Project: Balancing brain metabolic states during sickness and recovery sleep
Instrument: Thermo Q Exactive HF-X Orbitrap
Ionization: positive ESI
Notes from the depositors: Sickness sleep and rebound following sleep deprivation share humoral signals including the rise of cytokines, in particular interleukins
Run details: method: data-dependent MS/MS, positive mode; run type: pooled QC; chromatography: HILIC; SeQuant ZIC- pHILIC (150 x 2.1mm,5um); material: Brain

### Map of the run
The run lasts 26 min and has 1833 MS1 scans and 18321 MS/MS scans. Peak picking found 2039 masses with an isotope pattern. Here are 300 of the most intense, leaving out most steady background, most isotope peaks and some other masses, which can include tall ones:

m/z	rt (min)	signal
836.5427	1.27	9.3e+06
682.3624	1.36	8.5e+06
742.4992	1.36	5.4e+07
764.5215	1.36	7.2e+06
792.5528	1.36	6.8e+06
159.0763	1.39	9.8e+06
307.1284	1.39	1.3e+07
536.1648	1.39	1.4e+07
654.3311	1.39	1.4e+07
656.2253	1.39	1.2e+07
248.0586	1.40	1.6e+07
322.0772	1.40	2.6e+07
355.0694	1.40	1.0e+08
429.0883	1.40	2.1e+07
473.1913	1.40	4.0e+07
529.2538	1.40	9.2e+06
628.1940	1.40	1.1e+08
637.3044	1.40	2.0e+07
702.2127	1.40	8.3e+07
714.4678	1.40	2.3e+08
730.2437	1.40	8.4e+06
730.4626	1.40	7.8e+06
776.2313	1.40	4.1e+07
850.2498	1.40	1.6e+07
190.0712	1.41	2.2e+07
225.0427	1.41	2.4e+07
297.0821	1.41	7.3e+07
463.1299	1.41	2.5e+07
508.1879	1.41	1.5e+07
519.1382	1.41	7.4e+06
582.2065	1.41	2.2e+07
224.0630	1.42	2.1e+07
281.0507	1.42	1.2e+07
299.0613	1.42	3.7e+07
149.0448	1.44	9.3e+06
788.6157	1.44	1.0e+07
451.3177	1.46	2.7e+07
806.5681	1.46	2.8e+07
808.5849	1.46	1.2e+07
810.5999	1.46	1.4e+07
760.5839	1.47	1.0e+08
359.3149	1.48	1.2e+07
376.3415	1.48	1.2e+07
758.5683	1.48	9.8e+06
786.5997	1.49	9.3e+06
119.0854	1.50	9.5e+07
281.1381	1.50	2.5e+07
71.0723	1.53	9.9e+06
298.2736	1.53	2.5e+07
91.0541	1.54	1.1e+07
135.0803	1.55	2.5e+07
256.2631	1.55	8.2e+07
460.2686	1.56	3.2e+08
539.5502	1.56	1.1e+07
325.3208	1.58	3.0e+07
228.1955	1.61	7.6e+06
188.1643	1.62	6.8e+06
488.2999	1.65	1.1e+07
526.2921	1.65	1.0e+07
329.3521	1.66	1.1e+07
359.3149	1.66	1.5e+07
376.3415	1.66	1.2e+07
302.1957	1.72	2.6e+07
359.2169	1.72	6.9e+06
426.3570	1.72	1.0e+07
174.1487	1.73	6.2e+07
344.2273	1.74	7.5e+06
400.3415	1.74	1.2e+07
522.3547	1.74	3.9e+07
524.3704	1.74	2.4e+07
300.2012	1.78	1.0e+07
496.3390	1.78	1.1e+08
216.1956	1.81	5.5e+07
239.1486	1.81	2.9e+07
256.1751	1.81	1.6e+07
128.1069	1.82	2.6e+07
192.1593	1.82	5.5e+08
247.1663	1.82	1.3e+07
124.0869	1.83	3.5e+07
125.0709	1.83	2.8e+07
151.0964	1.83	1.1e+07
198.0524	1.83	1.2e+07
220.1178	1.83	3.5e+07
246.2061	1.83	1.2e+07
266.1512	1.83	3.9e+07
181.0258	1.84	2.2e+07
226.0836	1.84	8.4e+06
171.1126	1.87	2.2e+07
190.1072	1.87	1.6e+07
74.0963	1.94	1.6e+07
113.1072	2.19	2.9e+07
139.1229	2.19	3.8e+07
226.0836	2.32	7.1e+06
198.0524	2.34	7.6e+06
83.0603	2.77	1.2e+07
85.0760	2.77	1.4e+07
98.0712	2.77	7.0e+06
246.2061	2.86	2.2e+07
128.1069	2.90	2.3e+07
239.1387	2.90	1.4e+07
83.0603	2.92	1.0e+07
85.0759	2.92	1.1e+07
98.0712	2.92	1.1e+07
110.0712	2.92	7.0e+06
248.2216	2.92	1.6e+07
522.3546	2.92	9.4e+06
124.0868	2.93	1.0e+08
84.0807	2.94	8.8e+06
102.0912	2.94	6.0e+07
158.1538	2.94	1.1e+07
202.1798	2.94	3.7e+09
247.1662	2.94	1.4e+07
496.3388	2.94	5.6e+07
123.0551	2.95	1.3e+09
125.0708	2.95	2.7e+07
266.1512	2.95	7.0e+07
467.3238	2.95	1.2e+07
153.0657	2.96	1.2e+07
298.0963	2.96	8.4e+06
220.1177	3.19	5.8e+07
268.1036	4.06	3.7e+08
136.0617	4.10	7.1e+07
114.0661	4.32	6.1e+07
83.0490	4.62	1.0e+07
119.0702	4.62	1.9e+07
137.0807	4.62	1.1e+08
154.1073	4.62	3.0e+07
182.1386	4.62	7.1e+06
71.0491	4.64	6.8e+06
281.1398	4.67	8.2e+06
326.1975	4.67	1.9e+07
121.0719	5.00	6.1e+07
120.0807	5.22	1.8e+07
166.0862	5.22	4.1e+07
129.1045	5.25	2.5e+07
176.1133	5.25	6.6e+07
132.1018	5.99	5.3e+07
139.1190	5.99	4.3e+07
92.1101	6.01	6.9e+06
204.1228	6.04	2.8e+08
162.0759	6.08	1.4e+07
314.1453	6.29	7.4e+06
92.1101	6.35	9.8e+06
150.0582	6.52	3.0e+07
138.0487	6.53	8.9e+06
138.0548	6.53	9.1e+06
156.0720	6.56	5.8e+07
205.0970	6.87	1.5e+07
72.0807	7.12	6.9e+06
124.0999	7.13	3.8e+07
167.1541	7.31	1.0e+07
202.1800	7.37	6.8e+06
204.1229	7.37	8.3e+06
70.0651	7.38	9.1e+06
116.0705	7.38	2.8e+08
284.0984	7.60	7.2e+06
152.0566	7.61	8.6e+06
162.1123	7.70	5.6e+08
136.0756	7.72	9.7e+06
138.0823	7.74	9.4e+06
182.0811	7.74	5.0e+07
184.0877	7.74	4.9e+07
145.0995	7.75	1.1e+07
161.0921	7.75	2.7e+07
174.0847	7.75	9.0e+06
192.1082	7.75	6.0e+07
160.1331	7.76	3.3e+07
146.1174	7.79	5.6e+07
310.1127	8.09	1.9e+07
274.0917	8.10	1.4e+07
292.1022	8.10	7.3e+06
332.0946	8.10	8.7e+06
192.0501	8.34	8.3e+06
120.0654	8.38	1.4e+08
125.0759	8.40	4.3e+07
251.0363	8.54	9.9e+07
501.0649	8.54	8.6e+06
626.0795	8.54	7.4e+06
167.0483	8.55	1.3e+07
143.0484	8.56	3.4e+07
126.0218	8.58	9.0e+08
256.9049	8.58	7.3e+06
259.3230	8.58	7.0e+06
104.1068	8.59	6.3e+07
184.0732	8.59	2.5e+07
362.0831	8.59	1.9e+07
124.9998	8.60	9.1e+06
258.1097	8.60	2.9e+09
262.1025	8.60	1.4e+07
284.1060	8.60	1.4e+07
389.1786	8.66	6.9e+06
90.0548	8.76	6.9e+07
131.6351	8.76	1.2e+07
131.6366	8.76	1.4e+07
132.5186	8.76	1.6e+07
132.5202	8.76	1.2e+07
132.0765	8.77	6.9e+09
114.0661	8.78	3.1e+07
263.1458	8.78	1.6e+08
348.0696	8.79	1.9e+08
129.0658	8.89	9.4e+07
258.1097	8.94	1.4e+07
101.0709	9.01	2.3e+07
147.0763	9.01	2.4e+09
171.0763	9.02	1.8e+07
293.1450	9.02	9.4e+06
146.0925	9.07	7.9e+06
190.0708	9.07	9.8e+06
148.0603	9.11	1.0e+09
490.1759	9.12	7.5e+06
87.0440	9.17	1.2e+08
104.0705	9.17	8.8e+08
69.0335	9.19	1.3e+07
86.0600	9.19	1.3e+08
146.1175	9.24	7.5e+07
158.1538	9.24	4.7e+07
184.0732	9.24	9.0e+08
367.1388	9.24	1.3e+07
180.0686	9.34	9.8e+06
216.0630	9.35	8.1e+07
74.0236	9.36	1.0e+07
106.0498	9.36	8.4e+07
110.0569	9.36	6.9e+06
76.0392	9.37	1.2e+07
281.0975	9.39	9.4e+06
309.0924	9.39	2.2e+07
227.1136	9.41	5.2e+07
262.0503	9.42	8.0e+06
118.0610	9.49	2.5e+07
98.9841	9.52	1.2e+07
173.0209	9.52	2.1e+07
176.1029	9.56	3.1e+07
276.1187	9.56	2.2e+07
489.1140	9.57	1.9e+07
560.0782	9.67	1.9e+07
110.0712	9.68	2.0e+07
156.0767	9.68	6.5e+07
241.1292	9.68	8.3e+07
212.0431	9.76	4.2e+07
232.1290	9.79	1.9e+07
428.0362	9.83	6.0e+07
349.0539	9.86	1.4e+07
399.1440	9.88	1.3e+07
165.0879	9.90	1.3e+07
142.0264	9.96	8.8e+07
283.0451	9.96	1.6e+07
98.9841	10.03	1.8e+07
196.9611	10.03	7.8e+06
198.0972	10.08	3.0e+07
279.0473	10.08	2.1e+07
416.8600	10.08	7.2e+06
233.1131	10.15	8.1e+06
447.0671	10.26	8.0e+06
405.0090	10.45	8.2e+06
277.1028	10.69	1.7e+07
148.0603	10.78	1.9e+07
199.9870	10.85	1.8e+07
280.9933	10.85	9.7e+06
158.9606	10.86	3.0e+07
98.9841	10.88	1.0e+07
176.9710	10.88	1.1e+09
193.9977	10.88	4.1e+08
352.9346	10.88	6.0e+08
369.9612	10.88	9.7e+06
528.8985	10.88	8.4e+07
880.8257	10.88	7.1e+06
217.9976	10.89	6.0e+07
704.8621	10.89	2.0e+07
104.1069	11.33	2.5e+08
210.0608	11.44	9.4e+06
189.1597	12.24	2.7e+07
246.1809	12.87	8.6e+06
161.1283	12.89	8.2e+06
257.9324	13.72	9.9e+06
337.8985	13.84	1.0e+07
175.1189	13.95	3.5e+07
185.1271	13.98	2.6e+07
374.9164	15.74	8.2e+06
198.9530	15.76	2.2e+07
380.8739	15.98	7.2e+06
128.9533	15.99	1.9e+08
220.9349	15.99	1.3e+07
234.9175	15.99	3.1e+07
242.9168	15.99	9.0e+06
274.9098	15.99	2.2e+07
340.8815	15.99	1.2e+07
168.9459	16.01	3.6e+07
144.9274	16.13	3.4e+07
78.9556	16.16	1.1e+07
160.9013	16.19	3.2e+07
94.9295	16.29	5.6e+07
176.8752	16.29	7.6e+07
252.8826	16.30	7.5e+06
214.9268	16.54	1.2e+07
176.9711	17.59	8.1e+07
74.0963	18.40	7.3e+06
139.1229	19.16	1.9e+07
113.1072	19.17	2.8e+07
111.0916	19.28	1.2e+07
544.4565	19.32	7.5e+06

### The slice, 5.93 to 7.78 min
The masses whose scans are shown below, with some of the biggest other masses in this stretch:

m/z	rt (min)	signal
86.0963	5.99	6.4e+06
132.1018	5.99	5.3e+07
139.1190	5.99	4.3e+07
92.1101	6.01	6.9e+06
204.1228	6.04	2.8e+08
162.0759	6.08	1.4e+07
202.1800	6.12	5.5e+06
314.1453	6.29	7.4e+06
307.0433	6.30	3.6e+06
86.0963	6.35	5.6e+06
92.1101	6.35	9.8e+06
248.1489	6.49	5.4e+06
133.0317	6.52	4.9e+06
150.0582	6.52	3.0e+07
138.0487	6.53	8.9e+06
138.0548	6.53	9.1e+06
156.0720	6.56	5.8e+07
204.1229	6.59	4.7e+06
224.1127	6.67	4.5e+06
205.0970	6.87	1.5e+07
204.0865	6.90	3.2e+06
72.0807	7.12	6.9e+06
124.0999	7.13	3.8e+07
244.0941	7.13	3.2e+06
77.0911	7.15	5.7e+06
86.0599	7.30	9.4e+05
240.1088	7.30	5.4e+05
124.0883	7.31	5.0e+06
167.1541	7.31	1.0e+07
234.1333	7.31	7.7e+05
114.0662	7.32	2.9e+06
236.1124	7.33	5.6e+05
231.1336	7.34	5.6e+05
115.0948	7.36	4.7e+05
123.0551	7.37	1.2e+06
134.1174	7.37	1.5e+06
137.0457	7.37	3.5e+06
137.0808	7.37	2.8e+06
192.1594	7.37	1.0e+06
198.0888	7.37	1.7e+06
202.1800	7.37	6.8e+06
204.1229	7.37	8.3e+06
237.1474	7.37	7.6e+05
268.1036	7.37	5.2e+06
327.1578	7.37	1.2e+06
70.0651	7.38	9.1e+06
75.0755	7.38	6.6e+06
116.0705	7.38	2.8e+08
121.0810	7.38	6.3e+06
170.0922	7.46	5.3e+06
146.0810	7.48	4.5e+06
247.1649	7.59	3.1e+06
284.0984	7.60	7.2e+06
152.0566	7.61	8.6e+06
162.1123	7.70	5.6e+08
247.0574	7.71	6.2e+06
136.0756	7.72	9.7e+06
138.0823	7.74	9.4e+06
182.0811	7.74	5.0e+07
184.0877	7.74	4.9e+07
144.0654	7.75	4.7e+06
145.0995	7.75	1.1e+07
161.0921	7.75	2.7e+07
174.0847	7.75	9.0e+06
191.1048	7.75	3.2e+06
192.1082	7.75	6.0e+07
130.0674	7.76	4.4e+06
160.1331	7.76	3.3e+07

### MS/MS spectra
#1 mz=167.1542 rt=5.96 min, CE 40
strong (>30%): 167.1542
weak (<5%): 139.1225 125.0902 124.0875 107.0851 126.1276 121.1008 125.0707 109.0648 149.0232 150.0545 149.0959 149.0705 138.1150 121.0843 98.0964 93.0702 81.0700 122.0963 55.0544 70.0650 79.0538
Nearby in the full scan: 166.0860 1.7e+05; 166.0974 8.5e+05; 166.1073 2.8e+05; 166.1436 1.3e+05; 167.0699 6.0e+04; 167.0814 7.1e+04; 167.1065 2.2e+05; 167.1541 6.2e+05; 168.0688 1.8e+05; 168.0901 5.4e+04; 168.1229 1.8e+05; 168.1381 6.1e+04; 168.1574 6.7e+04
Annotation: Tentative composition C10H19N2+.
Peak assignments:
167.1542 = precursor
139.1225 = C8H15N2+ (loss of C2H4)
126.1276 = C8H16N+ (loss of C2H3N)
122.0963 = C8H12N+ (loss of C2H7N)
121.1008 = C9H13+ (loss of CH6N2)
107.0851 = C8H11+ (loss of C2H8N2)
98.0964 = C6H12N+ (loss of C4H7N)
93.0702 = C7H9+ (loss of C3H10N2)
81.0700 = C6H9+ (loss of C4H10N2)
79.0538 = C6H7+ (loss of C4H12N2)
70.0650 = C4H8N+ (loss of C6H11N)
55.0544 = C4H7+

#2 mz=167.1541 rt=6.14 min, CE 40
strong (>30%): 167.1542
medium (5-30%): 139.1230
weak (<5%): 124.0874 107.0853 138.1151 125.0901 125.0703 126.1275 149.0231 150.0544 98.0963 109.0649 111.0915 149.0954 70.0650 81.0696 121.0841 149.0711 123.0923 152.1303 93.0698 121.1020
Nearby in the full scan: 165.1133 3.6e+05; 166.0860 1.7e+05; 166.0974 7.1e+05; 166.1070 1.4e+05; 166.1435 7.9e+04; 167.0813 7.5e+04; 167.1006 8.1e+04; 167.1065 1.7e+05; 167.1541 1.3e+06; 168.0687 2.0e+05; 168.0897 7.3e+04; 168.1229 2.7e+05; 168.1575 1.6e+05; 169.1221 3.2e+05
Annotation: Composition C10H19N2+; not identified further.
Peak assignments:
167.1542 = precursor
139.1230 = C8H15N2+ (loss of C2H4)
126.1275 = C8H16N+ (loss of C2H3N)
123.0923 = C7H11N2+ (loss of C3H8)
121.1020 = C9H13+ (loss of CH6N2)
111.0915 = C6H11N2+ (loss of C4H8)
107.0853 = C8H11+ (loss of C2H8N2)
98.0963 = C6H12N+ (loss of C4H7N)
93.0698 = C7H9+ (loss of C3H10N2)
81.0696 = C6H9+ (loss of C4H10N2)
70.0650 = C4H8N+ (loss of C6H11N)

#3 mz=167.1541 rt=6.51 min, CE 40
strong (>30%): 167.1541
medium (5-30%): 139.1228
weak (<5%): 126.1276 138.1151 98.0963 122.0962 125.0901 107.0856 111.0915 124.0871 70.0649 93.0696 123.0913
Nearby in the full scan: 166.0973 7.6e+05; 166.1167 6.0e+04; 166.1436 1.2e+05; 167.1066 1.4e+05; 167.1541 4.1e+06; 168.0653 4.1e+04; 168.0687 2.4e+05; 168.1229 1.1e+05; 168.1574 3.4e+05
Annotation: Composition C10H19N2+; not identified further.
Peak assignments:
167.1541 = precursor
139.1228 = C8H15N2+ (loss of C2H4)
126.1276 = C8H16N+ (loss of C2H3N)
123.0913 = C7H11N2+ (loss of C3H8)
122.0962 = C8H12N+ (loss of C2H7N)
111.0915 = C6H11N2+ (loss of C4H8)
107.0856 = C8H11+ (loss of C2H8N2)
98.0963 = C6H12N+ (loss of C4H7N)
93.0696 = C7H9+ (loss of C3H10N2)
70.0649 = C4H8N+ (loss of C6H11N)

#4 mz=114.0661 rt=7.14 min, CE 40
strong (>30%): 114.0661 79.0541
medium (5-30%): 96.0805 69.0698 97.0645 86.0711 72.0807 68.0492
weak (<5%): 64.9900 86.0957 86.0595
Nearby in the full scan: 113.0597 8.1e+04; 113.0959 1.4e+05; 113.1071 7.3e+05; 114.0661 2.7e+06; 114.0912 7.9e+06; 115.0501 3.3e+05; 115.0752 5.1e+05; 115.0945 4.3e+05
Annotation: Composition C4H8N3O+; not identified further. A better scan would help confirm this. The spectrum may be mixed.

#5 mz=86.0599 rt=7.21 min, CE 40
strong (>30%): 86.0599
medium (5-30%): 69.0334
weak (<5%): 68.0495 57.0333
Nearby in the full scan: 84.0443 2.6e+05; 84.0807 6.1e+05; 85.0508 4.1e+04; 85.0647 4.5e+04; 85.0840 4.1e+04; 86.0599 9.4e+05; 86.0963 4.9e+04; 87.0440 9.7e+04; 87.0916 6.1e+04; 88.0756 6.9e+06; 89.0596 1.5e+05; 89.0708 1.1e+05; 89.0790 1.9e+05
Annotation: Tentatively 2-Pyrrolidinone, OC1=NCCC1 or a related isomer (C4H7NO, [M+H]+).
Peak assignments:
86.0599 = precursor
69.0334 = C4H5O+ (loss of NH3)
68.0495 = C4H6N+ (loss of H2O)
57.0333 = C3H5O+ (loss of CH3N)
Structure candidates, most likely first:
2-Pyrrolidinone, OC1=NCCC1 as [M+H]+ (0.33)
gamma-Aminobutyric acid, NCCCC(=O)O as [M+H-H2O]+ (0.05)
something else (0.62)

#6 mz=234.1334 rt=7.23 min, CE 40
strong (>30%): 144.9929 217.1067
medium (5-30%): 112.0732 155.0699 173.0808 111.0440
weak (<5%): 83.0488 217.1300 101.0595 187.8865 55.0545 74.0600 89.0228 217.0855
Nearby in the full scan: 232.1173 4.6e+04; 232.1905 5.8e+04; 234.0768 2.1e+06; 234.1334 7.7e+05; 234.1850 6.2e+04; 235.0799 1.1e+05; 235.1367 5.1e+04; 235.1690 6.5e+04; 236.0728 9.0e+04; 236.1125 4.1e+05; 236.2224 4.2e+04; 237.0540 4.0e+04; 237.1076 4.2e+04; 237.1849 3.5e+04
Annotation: Composition C10H20NO5+; not identified further. The spectrum may be mixed.

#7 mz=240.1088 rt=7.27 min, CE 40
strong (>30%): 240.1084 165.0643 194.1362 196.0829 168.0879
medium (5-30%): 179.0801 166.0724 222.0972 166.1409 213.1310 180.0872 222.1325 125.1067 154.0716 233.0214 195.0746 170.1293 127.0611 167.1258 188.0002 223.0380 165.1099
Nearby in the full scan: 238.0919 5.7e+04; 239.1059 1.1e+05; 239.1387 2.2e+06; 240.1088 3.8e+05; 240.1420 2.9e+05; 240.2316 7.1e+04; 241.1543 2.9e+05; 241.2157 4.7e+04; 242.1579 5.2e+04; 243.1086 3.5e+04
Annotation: Likely formula C9H13N5O3 ([M+H]+, ion C9H14N5O3+). Likely class: Pteridines and derivatives.
Peak assignments:
240.1084 = precursor
196.0829 = C7H10N5O2+ (loss of C2H4O)
195.0746 = C7H9N5O2+•
180.0872 = C7H10N5O+ (loss of C2H4O2)
179.0801 = C7H9N5O+•
168.0879 = C6H10N5O+ (loss of C3H4O2)
166.0724 = C6H8N5O+ (loss of C3H6O2)
165.0643 = C6H7N5O+•
154.0716 = C5H8N5O+ (loss of C4H6O2)
127.0611 = C4H7N4O+
125.1067 = C7H13N2+
Structure candidates for C9H13N5O3 [M+H]+, most likely first:
Dihydrobiopterin, CC(O)C(O)C1=Nc2c([nH]c(N)nc2=O)NC1 (0.22)
something else (0.78)

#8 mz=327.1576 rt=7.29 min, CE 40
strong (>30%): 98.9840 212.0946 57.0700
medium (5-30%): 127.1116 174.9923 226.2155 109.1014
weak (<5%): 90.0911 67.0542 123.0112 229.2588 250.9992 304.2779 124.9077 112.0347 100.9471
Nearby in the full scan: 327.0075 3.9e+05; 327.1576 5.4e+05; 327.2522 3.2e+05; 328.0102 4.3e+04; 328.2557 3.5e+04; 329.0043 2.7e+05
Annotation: Low-mass fragments fit 127.1116 C8H15O+, 109.1014 C8H13+, 57.0700 C4H9+. Formula: undetermined. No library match. The spectrum may be mixed.

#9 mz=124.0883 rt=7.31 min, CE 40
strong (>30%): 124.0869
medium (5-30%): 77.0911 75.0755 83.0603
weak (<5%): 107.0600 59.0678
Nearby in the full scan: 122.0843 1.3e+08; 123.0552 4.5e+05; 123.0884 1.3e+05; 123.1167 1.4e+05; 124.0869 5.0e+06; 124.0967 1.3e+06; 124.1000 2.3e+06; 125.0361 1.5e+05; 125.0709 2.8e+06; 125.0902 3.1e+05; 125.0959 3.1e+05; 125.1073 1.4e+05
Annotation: Low-mass fragments fit 107.0600 C6H7N2+, 83.0603 C4H7N2+. Formula: undetermined. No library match.

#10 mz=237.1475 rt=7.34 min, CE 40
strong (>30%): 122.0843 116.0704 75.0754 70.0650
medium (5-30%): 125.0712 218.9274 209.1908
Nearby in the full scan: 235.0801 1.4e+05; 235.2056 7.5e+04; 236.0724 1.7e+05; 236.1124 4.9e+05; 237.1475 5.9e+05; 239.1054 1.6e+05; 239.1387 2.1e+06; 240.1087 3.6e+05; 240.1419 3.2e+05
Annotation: Low-mass fragments fit 70.0650 C4H8N+. Possible markers: 70.0650 (proline immonium). Formula: undetermined. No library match.

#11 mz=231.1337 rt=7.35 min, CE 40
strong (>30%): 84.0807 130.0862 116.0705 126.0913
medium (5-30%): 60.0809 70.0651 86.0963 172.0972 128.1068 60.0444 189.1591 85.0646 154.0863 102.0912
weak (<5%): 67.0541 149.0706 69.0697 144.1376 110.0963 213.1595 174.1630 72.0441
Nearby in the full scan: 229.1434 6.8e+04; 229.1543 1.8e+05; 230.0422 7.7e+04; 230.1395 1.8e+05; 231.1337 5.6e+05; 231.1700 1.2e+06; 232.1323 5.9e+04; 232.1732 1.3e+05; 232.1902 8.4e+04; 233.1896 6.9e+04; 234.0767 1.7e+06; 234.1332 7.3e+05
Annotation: Composition C10H19N2O4+; not identified further. Likely class: Carboxylic acids and derivatives.
Peak assignments:
172.0972 = C8H14NO3+ (loss of C2H5NO)
154.0863 = C8H12NO2+ (loss of C2H7NO2)
149.0706 = C8H9N2O+
130.0862 = C6H12NO2+
128.1068 = C7H14NO+
126.0913 = C7H12NO+
116.0705 = C5H10NO2+
102.0912 = C5H12NO+
86.0963 = C5H12N+
85.0646 = C5H9O+
84.0807 = C5H10N+
70.0651 = C4H8N+
67.0541 = C5H7+
60.0809 = C3H10N+
60.0444 = C2H6NO+

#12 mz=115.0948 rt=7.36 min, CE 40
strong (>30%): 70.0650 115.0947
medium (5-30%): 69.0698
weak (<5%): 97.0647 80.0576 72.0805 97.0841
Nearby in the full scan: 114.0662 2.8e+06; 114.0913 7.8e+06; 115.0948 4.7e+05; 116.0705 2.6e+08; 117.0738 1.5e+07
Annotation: Tentative composition C6H12NO+. What was isolated is the M+1 isotope of that ion.

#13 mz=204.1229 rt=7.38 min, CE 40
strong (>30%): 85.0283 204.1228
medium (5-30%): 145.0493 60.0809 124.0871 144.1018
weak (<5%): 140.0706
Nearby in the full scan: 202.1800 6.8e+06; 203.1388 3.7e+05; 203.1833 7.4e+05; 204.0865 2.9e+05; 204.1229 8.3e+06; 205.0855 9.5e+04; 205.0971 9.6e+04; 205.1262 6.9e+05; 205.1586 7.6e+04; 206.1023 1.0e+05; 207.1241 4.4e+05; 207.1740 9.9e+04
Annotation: Composition C9H18NO4+; not identified further. Likely class: Carboxylic acids and derivatives.
Peak assignments:
204.1228 = precursor
145.0493 = C6H9O4+ (loss of C3H9N)
144.1018 = C7H14NO2+ (loss of C2H4O2)
140.0706 = C7H10NO2+
85.0283 = C4H5O2+
60.0809 = C3H10N+

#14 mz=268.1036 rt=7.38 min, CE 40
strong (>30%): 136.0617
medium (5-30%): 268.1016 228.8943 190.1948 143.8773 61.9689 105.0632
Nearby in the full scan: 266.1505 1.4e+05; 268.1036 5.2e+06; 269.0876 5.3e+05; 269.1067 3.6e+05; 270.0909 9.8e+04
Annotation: Tentative composition C10H14N5O4+.
Peak assignments:
268.1016 = precursor
136.0617 = C5H6N5+
Structure candidates for C10H13N5O4 [M+H]+, most likely first:
2-(hydroxymethyl)-5-(2-imino-1H-purin-9-yl)oxolane-3,4-diol, N=c1nc2c(c[nH]1)ncn2C1OC(CO)C(O)C1O (0.14)
Adenosine, Nc1ncnc2c1ncn2C1OC(CO)C(O)C1O (0.06)
2-(6-aminopurin-9-yl)-5-methoxyoxolane-3,4-diol, COC1OC(n2cnc3c(N)ncnc32)C(O)C1O (0.04)
something else (0.76)

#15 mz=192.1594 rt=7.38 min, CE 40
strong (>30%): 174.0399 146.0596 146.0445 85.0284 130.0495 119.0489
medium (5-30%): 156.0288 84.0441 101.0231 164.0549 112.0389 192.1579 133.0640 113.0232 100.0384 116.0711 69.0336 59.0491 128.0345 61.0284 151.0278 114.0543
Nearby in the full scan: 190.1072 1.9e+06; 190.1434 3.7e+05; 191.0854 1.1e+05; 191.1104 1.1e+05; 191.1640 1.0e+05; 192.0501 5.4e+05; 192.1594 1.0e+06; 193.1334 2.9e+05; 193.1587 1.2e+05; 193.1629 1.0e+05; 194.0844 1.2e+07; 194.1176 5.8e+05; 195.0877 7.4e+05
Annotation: Low-mass fragments fit 61.0284 C2H5O2+, 59.0491 C3H7O+. Formula: undetermined. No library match.

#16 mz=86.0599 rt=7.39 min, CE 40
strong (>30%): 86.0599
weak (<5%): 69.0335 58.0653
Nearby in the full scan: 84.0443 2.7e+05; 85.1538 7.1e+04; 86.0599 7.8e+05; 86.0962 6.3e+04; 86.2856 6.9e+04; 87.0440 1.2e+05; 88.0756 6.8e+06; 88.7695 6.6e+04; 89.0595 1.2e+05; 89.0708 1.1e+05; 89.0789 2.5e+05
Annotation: Likely formula C4H7NO ([M+H]+, ion C4H8NO+).
Peak assignments:
86.0599 = precursor
69.0335 = C4H5O+ (loss of NH3)
58.0653 = C3H8N+ (loss of CO)

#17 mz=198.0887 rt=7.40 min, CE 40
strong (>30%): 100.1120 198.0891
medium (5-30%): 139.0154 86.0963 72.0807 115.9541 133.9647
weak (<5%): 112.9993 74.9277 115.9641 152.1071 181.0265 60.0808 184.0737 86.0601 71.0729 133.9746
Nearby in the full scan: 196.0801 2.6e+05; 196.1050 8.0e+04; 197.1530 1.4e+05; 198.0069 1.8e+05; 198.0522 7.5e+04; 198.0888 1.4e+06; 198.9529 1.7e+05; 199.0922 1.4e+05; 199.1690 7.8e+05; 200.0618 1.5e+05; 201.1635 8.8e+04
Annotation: Composition C6H17NO4P+; not identified further.
Peak assignments:
198.0891 = precursor
139.0154 = C3H8O4P+ (loss of C3H9N)
112.9993 = CH6O4P+ (loss of C5H11N)
100.1120 = C6H14N+ (loss of H3PO4)
86.0963 = C5H12N+
72.0807 = C4H10N+

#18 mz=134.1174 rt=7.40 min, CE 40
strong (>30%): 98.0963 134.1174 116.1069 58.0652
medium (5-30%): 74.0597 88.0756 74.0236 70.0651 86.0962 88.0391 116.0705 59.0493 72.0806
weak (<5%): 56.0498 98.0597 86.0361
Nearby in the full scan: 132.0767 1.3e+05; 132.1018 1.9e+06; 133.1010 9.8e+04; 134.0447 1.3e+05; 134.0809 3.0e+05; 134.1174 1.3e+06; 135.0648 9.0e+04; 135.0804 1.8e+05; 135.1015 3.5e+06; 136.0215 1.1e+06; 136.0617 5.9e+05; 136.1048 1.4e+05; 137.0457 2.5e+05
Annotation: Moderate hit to Diisopropanolamine, CC(O)CNCC(C)O; C6H15NO2 as [M+H]+. The formula is firmer than the structure.
Peak assignments:
134.1174 = precursor
116.1069 = C6H14NO+ (loss of H2O)
98.0963 = C6H12N+ (loss of 2 H2O)
70.0651 = C4H8N+
59.0493 = C3H7O+ (loss of C3H9NO)
58.0652 = C3H8N+ (loss of C3H8O2)
56.0498 = C3H6N+

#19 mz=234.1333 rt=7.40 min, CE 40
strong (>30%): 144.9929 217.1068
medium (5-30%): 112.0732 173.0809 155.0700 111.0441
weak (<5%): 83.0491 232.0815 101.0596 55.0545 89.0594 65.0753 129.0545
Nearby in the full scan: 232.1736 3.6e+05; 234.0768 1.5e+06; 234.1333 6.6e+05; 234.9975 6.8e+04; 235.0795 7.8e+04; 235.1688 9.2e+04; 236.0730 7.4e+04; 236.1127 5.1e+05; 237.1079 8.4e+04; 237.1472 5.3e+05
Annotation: Composition C10H20NO5+; not identified further. The spectrum may be mixed.

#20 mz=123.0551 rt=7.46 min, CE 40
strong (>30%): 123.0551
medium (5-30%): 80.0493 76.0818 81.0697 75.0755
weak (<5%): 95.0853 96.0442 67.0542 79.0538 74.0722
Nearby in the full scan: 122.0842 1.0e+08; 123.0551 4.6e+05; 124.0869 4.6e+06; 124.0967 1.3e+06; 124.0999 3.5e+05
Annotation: [M+H]+ of C6H6N2O; best candidate, uncertain: Nicotinamide, NC(=O)c1cccnc1.

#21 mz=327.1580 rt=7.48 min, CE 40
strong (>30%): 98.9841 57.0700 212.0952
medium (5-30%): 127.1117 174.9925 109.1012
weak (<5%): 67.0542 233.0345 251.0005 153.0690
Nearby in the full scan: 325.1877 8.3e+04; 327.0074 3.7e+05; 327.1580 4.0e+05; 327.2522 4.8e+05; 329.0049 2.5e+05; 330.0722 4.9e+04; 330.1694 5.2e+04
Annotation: Low-mass fragments fit 127.1117 C8H15O+, 109.1012 C8H13+, 57.0700 C4H9+. Formula: undetermined. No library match. The spectrum may be mixed.

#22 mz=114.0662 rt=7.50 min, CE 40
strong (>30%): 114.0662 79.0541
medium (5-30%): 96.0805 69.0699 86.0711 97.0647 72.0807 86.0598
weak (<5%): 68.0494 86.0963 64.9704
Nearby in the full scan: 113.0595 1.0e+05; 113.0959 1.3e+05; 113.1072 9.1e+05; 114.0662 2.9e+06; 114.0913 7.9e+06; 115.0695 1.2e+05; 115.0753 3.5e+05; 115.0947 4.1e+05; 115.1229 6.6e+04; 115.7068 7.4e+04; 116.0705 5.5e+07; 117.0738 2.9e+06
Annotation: Tentative composition C4H8N3O+. The call may need more than this one scan. The spectrum may be mixed.

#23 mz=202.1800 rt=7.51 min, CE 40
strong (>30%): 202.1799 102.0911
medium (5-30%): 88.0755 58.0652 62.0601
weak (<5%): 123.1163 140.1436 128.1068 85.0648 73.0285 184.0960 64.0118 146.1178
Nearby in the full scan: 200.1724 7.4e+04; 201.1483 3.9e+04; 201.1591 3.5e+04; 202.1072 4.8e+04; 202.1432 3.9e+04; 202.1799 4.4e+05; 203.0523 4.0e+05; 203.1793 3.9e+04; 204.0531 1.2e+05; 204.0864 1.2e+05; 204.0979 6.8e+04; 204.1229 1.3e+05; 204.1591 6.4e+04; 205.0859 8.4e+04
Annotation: Formula C11H23NO2, ion [M+H]+. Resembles 4-Hydroxy-1-(2-hydroxyethyl)-2,2,6,6-tetramethylpiperidine (CC1(C)CC(O)CC(C)(C)N1CCO) but not peak for peak; possibly an isomer.
Peak assignments:
202.1799 = precursor
146.1178 = C7H16NO2+ (loss of C4H8)
128.1068 = C7H14NO+ (loss of C4H10O)
123.1163 = C9H15+
102.0911 = C5H12NO+
88.0755 = C4H10NO+
85.0648 = C5H9O+
62.0601 = C2H8NO+

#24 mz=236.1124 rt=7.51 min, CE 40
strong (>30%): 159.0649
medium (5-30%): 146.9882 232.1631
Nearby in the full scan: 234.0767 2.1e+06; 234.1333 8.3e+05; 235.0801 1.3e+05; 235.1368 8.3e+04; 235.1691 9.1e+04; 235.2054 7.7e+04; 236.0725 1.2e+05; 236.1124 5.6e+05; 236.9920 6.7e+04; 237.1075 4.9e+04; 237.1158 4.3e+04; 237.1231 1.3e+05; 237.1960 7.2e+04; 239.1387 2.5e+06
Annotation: Tentatively triacetin, CC(=O)OCC(COC(C)=O)OC(C)=O or a related isomer (C9H14O6, [M+NH4]+).
Peak assignments:
159.0649 = C7H11O4+ (loss of C2H7NO2)
Structure candidates for C9H14O6 [M+NH4]+, most likely first:
triacetin, CC(=O)OCC(COC(C)=O)OC(C)=O (0.41)
something else (0.59)

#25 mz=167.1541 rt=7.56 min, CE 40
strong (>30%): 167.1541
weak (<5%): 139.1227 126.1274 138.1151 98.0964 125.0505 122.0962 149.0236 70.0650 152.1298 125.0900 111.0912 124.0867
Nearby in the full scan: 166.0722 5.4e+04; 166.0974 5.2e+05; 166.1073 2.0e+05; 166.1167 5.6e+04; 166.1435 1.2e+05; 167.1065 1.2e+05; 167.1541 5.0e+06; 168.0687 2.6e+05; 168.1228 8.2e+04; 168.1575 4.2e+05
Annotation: Composition C10H19N2+; not identified further.
Peak assignments:
167.1541 = precursor
139.1227 = C8H15N2+ (loss of C2H4)
126.1274 = C8H16N+ (loss of C2H3N)
122.0962 = C8H12N+ (loss of C2H7N)
111.0912 = C6H11N2+ (loss of C4H8)
98.0964 = C6H12N+ (loss of C4H7N)
70.0650 = C4H8N+ (loss of C6H11N)

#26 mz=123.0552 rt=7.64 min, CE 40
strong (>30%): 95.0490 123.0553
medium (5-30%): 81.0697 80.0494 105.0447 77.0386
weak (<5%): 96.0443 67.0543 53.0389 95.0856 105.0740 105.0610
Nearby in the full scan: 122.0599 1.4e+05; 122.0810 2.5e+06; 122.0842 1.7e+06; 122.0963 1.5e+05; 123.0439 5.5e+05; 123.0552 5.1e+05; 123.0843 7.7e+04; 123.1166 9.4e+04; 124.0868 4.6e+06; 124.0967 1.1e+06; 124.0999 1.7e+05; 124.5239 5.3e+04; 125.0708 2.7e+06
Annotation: Composition C6H7N2O+; not identified further. The spectrum may be mixed.

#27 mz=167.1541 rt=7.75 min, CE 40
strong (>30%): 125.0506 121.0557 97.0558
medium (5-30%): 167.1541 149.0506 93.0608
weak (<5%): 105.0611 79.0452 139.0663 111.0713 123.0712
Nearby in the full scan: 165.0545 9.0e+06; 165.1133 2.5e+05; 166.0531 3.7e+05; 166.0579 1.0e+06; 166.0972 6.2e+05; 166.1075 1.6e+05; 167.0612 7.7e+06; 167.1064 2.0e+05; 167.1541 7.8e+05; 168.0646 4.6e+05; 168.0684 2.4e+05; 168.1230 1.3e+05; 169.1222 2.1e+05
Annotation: Composition C10H19N2+; not identified further. A better scan would help confirm this. Some main peaks are unassigned, so the spectrum may be mixed. The spectrum may be mixed.

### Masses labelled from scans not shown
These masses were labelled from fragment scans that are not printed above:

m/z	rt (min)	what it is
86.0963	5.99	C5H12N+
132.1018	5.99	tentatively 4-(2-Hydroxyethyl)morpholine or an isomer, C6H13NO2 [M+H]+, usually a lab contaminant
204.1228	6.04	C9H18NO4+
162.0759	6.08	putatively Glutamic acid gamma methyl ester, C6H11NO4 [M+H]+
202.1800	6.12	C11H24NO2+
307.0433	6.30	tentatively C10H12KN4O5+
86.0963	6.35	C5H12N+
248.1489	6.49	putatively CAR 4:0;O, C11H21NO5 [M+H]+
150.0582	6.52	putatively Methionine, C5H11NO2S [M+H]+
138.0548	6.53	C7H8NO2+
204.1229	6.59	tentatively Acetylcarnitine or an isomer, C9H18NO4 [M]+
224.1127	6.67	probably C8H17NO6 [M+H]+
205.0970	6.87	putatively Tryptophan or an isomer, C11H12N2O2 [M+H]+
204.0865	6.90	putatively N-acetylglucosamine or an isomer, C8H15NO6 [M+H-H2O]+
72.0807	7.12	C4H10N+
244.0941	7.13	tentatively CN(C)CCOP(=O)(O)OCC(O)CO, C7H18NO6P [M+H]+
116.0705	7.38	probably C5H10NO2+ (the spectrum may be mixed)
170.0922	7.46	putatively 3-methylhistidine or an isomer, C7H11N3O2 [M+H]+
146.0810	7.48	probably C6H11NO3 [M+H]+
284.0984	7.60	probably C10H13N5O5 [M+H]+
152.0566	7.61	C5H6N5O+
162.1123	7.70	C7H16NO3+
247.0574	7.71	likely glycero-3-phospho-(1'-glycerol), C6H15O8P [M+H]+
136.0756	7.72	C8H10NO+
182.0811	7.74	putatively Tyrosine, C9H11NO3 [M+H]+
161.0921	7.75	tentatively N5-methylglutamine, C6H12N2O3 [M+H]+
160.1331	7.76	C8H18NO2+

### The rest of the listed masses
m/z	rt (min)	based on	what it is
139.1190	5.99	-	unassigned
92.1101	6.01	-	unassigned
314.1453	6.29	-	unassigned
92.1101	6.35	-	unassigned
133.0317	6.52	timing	probably [M+H-NH3]+ of the molecule that gives 150.0582 (putatively Methionine)
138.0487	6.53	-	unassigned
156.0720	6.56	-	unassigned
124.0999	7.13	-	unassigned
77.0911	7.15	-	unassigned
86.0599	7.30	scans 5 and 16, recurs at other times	tentatively 2-Pyrrolidinone or an isomer, C4H7NO [M+H]+ (perhaps background, or a peak's tail)
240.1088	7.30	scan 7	probably C9H13N5O3 [M+H]+
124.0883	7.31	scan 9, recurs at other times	unassigned (perhaps background, or a peak's tail)
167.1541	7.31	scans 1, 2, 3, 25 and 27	tentatively C10H19N2+
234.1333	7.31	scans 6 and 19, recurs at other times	probably C10H20NO5+ (the spectrum may be mixed) (perhaps background, or a peak's tail)
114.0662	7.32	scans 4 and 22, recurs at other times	probably C4H8N3O+ (the spectrum may be mixed) (perhaps background, or a peak's tail)
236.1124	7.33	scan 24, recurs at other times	tentatively triacetin or an isomer, C9H14O6 [M+NH4]+ (perhaps background, or a peak's tail)
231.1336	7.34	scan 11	C10H19N2O4+
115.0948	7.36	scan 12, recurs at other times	perhaps an isotope peak of C6H12NO+ (perhaps background, or a peak's tail)
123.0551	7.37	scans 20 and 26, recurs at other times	tentatively Nicotinamide, C6H6N2O [M+H]+ (perhaps background, or a peak's tail)
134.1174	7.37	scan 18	tentatively Diisopropanolamine or an isomer, C6H15NO2 [M+H]+, usually a lab contaminant
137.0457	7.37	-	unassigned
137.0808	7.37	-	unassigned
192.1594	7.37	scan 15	unassigned
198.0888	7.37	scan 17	C6H17NO4P+
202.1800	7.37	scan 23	tentatively 4-Hydroxy-1-(2-hydroxyethyl)-2,2,6,6-tetramethylpiperidine or an isomer, C11H23NO2 [M+H]+, usually a lab contaminant
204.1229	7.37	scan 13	C9H18NO4+
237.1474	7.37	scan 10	unassigned
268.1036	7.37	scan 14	tentatively C10H14N5O4+
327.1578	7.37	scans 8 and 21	unassigned
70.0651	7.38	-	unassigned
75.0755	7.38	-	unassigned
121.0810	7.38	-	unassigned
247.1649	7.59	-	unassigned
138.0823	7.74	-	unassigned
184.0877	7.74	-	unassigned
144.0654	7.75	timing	probably [M+H-NH3]+ of the molecule that gives 161.0921 (tentatively N5-methylglutamine)
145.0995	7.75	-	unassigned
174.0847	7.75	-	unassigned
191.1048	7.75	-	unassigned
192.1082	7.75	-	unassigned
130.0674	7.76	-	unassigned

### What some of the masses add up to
- At 6.52 min, 2 masses probably come from one molecule, putatively Methionine (C5H11NO2S): 150.0582 [M+H]+ and 133.0317 [M+H-NH3]+.
- At 7.75 min, 2 masses probably come from one molecule, tentatively N5-methylglutamine (C6H12N2O3): 161.0921 [M+H]+ and 144.0654 [M+H-NH3]+.